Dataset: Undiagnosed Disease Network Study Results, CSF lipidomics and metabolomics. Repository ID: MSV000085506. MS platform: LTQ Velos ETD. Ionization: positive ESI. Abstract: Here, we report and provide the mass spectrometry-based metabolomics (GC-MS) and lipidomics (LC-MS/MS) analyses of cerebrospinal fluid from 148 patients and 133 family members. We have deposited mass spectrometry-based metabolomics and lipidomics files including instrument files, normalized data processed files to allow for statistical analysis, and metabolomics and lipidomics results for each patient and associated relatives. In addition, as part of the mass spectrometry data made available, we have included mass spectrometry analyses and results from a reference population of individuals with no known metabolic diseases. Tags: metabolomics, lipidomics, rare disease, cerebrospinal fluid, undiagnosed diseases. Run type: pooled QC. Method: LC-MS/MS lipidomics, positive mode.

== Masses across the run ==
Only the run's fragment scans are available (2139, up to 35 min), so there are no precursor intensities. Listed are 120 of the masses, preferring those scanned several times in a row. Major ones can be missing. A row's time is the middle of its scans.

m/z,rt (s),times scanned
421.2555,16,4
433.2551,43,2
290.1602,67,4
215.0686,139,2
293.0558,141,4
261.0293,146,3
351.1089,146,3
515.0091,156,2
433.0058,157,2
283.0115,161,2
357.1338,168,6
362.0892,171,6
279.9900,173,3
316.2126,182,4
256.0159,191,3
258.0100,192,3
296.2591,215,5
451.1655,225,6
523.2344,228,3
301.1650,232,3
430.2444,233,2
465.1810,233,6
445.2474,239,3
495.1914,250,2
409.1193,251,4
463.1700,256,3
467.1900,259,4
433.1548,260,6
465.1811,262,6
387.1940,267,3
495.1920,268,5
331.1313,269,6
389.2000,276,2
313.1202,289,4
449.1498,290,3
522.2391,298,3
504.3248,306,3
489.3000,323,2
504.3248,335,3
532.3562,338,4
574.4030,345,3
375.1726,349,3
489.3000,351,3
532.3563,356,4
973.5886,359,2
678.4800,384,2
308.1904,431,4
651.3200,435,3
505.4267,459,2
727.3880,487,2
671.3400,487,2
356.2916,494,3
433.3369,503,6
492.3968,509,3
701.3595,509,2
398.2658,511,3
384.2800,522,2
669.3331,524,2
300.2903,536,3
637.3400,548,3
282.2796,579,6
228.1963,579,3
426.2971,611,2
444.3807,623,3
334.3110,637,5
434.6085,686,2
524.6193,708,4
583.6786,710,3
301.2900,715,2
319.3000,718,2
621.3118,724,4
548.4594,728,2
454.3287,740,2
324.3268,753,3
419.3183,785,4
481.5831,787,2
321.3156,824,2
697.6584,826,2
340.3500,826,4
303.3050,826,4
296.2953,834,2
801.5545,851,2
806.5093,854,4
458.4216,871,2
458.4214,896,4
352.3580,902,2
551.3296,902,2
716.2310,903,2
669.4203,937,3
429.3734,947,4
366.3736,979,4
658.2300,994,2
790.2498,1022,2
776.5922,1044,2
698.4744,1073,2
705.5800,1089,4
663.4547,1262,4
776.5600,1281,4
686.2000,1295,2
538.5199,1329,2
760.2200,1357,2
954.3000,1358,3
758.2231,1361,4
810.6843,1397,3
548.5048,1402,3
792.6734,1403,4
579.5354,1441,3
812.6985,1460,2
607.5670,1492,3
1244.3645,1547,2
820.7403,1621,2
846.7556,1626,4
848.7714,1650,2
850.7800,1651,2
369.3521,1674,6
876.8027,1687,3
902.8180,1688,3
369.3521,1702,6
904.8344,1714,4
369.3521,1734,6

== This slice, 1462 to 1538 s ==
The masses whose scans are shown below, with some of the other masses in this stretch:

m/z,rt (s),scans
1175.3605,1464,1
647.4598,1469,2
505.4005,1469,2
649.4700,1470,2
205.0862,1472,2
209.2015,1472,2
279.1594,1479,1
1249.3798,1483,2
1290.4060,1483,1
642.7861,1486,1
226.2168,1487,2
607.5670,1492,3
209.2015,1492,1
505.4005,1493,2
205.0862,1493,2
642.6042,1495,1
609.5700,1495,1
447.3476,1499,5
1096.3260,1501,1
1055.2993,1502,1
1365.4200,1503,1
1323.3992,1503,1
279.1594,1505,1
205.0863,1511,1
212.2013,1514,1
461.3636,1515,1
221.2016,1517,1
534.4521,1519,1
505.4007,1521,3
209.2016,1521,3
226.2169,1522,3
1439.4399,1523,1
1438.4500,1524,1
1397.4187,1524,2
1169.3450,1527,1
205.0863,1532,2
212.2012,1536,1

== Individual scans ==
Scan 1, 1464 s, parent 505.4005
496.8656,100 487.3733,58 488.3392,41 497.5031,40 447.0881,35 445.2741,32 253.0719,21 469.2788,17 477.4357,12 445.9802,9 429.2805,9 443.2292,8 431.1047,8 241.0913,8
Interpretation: Tentative composition C30H53N2O4+. A better scan would help confirm this.

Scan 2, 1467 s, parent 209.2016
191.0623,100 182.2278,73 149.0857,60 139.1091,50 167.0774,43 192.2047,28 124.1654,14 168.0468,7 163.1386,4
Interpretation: The ion is C13H25N2+. A better scan would help confirm this.

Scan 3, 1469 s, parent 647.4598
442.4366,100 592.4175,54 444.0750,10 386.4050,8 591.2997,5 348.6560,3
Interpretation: The ion is C42H64O3P+. A better scan would help confirm this.

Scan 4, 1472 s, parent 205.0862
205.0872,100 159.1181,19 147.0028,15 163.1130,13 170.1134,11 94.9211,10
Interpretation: Tentative composition C12H13O3+. A better scan would help confirm this.

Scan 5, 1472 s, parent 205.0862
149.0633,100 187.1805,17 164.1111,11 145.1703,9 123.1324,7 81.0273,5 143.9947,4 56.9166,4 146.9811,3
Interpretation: Tentative composition C12H13O3+. A better scan would help confirm this. Much of the strong signal is not assigned to this ion.

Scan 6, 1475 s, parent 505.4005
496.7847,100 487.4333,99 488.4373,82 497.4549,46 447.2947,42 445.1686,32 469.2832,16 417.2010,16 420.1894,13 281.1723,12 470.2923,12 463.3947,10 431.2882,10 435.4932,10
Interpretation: Tentative composition C30H53N2O4+. A better scan would help confirm this. Much of the strong signal is not assigned to this ion.

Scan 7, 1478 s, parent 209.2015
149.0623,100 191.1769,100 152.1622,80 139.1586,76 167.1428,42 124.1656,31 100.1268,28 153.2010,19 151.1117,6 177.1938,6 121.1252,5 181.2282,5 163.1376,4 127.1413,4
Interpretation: The ion is C13H25N2+. A better scan would help confirm this.

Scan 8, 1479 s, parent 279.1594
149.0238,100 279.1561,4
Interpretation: Ion C16H23O4+, likely [M+H]+ of C16H22O4; structure open. Estimated probability 0.87. Class: Benzene and substituted derivatives.
Structure candidates for C16H22O4 [M+H]+, most likely first: Dibutyl phthalate, CCCCOC(=O)c1ccccc1C(=O)OCCCC: 30%; Diisobutyl phthalate, CC(C)COC(=O)c1ccccc1C(=O)OCC(C)C: 8%; Octyl hydrogen phthalate, CCCCCCCCOC(=O)c1ccccc1C(=O)O: 7%; other: 55%
Annotated peaks: 149.0238: C8H5O3+

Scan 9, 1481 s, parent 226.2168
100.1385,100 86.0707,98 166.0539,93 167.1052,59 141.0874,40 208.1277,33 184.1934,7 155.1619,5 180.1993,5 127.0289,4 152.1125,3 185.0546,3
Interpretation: Tentative composition C14H28NO+. A better scan would help confirm this. Much of the strong signal is not assigned to this ion.

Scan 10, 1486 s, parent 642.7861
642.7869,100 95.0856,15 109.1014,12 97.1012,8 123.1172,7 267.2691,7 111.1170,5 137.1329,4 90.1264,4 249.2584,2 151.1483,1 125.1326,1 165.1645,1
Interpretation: Small ions: 151.1483 C11H19+, 137.1329 C10H17+, 125.1326 C9H17+, 123.1172 C9H15+, 111.1170 C8H15+, 109.1014 C8H13+, 97.1012 C7H13+, 95.0856 C7H11+. No formula scored well. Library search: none.

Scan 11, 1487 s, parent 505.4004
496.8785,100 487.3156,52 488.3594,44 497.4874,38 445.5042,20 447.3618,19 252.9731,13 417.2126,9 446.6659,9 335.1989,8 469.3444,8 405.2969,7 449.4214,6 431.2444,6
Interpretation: Tentative composition C30H53N2O4+. A better scan would help confirm this.

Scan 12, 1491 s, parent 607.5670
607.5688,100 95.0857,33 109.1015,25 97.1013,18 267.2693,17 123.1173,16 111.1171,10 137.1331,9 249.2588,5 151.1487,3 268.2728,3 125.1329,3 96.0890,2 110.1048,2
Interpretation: The ion is C39H75O4+. Estimated probability 1.00. Class: Glycerolipids.
Annotated peaks: 607.5688: precursor; 267.2693: C18H35O+; 249.2588: C18H33+; 151.1487: C11H19+; 137.1331: C10H17+; 125.1329: C9H17+; 123.1173: C9H15+; 111.1171: C8H15+; 109.1015: C8H13+; 97.1013: C7H13+; 95.0857: C7H11+

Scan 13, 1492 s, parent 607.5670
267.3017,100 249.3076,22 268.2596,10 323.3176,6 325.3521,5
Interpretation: Tentative composition C39H75O4+. A better scan would help confirm this.

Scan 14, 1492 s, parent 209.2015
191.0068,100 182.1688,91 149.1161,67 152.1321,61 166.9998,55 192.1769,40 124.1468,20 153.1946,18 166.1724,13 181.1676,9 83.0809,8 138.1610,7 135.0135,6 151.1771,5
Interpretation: Tentative composition C13H25N2+. A better scan would help confirm this.

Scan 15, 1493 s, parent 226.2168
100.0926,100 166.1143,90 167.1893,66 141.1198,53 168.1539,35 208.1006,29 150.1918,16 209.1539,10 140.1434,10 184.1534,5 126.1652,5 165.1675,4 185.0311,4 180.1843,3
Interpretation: Tentative composition C14H28NO+. A better scan would help confirm this. Much of the strong signal is not assigned to this ion.

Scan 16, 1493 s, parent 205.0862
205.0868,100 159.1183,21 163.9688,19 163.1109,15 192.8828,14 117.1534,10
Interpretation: The ion is C12H13O3+. A better scan would help confirm this.

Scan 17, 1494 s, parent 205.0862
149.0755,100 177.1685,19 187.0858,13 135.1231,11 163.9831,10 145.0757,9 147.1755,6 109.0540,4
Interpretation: Tentative composition C12H13O3+. A better scan would help confirm this. Much of the strong signal is not assigned to this ion.

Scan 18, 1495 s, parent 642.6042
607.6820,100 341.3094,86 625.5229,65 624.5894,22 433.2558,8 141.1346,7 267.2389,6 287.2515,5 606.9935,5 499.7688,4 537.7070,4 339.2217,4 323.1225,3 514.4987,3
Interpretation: Tentative composition C39H80NO5+.

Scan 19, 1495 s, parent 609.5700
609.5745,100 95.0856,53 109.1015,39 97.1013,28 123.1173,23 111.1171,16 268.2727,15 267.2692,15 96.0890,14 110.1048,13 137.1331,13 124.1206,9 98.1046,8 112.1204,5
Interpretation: Small ions: 137.1331 C10H17+, 123.1173 C9H15+, 111.1171 C8H15+, 109.1015 C8H13+, 97.1013 C7H13+, 95.0856 C7H11+. No formula scored well. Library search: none.

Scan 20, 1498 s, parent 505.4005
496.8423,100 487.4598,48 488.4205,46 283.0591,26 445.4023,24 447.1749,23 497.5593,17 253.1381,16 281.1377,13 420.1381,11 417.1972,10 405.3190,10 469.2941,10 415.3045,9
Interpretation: Tentative composition C30H53N2O4+. A better scan would help confirm this.

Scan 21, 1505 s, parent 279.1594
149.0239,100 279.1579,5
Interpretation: Ion C16H23O4+, likely [M+H]+ of C16H22O4; structure open. Estimated probability 0.90. Class: Benzene and substituted derivatives.
Annotated peaks: 279.1579: precursor; 149.0239: C8H5O3+

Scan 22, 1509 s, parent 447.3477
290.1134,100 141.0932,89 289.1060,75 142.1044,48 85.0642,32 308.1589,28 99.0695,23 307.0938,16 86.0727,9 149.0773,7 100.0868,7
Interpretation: Tentative composition C28H47O4+. Much of the strong signal is not assigned to this ion.

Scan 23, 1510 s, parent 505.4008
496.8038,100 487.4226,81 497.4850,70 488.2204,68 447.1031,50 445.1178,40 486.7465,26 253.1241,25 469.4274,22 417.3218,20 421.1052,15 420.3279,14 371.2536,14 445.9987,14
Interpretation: Tentative composition C30H53N2O4+. A better scan would help confirm this.

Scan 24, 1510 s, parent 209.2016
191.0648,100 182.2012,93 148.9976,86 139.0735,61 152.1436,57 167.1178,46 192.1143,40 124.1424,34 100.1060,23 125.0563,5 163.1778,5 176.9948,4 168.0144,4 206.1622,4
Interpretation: The ion is C13H25N2+. A better scan would help confirm this.

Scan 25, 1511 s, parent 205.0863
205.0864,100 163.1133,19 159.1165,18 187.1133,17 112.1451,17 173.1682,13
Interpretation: Tentative composition C12H13O3+. A better scan would help confirm this.

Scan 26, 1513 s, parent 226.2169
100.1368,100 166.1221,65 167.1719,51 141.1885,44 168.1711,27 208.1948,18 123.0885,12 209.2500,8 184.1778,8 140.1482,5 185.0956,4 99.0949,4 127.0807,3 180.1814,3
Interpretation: Tentative composition C14H28NO+. A better scan would help confirm this. Much of the strong signal is not assigned to this ion.

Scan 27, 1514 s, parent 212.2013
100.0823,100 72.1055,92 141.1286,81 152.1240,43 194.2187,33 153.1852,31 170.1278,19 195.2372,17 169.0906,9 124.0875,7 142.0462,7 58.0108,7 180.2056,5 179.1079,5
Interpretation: Tentative composition C13H26NO+. Much of the strong signal is not assigned to this ion.

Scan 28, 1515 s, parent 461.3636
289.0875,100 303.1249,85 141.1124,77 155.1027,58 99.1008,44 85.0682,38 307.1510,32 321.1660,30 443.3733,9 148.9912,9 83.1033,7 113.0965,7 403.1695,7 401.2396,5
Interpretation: The ion is C29H49O4+. A better scan would help confirm this. Much of the strong signal is not assigned to this ion.

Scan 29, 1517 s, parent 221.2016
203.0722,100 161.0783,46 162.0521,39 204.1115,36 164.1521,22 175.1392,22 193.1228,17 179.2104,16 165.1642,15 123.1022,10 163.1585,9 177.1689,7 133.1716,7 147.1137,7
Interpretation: Small ions: 165.1642 C12H21+. No formula scored well. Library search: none.

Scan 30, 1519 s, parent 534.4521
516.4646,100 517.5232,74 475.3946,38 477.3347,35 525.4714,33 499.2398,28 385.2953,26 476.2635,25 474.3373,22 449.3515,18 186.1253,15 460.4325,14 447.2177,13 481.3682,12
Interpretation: Tentative composition C33H60NO4+. A better scan would help confirm this.

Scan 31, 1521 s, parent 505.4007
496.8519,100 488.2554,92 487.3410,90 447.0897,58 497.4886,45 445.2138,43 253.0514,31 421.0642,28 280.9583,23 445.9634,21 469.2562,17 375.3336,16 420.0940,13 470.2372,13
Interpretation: Tentative composition C30H53N2O4+. A better scan would help confirm this.

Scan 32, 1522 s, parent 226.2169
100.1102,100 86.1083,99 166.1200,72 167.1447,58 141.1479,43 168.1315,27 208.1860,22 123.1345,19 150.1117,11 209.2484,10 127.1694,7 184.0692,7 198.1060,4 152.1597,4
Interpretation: Tentative composition C14H28NO+. A better scan would help confirm this.

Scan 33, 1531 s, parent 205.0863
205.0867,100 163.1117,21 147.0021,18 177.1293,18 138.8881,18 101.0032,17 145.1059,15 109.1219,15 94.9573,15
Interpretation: Tentative composition C12H13O3+. A better scan would help confirm this.

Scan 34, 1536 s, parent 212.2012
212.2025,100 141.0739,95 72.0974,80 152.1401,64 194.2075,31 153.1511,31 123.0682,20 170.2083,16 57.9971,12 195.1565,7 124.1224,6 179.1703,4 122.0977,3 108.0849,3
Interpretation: Tentative composition C13H26NO+. Much of the strong signal is not assigned to this ion.

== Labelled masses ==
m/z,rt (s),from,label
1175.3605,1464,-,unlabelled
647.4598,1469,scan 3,probably C42H64O3P+
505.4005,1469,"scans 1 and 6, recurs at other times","tentatively C30H53N2O4+ (perhaps background, or a peak's tail)"
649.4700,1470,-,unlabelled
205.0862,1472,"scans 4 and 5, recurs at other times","tentatively C12H13O3+ (perhaps background, or a peak's tail)"
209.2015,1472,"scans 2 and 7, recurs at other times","probably C13H25N2+ (perhaps background, or a peak's tail)"
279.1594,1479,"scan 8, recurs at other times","probably C16H22O4 [M+H]+ (perhaps background, or a peak's tail)"
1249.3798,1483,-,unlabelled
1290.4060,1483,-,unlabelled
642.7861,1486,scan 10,unlabelled
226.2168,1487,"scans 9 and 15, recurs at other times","tentatively C14H28NO+ (the spectrum may be mixed) (perhaps background, or a peak's tail)"
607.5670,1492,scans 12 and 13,C39H75O4+
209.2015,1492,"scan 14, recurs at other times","tentatively C13H25N2+ (perhaps background, or a peak's tail)"
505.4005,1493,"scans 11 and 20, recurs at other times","tentatively C30H53N2O4+ (perhaps background, or a peak's tail)"
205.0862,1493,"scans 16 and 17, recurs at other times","probably C12H13O3+ (perhaps background, or a peak's tail)"
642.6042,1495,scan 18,tentatively C39H80NO5+
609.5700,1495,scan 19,unlabelled
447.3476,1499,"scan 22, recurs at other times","tentatively C28H47O4+ (the spectrum may be mixed) (perhaps background, or a peak's tail)"
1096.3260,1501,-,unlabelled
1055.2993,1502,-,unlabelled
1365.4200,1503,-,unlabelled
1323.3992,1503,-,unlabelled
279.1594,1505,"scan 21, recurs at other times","probably C16H22O4 [M+H]+ (perhaps background, or a peak's tail)"
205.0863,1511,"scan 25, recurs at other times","tentatively C12H13O3+ (perhaps background, or a peak's tail)"
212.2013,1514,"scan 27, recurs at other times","tentatively C13H26NO+ (the spectrum may be mixed) (perhaps background, or a peak's tail)"
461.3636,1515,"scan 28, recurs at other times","probably C29H49O4+ (the spectrum may be mixed) (perhaps background, or a peak's tail)"
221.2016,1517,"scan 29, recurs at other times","unlabelled (perhaps background, or a peak's tail)"
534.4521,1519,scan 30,tentatively C33H60NO4+
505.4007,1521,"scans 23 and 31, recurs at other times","tentatively C30H53N2O4+ (perhaps background, or a peak's tail)"
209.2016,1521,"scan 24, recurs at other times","probably C13H25N2+ (perhaps background, or a peak's tail)"
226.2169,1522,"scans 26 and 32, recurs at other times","tentatively C14H28NO+ (the spectrum may be mixed) (perhaps background, or a peak's tail)"
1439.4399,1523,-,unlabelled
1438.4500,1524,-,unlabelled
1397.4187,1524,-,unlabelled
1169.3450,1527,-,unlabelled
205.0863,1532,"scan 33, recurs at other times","tentatively C12H13O3+ (perhaps background, or a peak's tail)"
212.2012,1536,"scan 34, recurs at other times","tentatively C13H26NO+ (the spectrum may be mixed) (perhaps background, or a peak's tail)"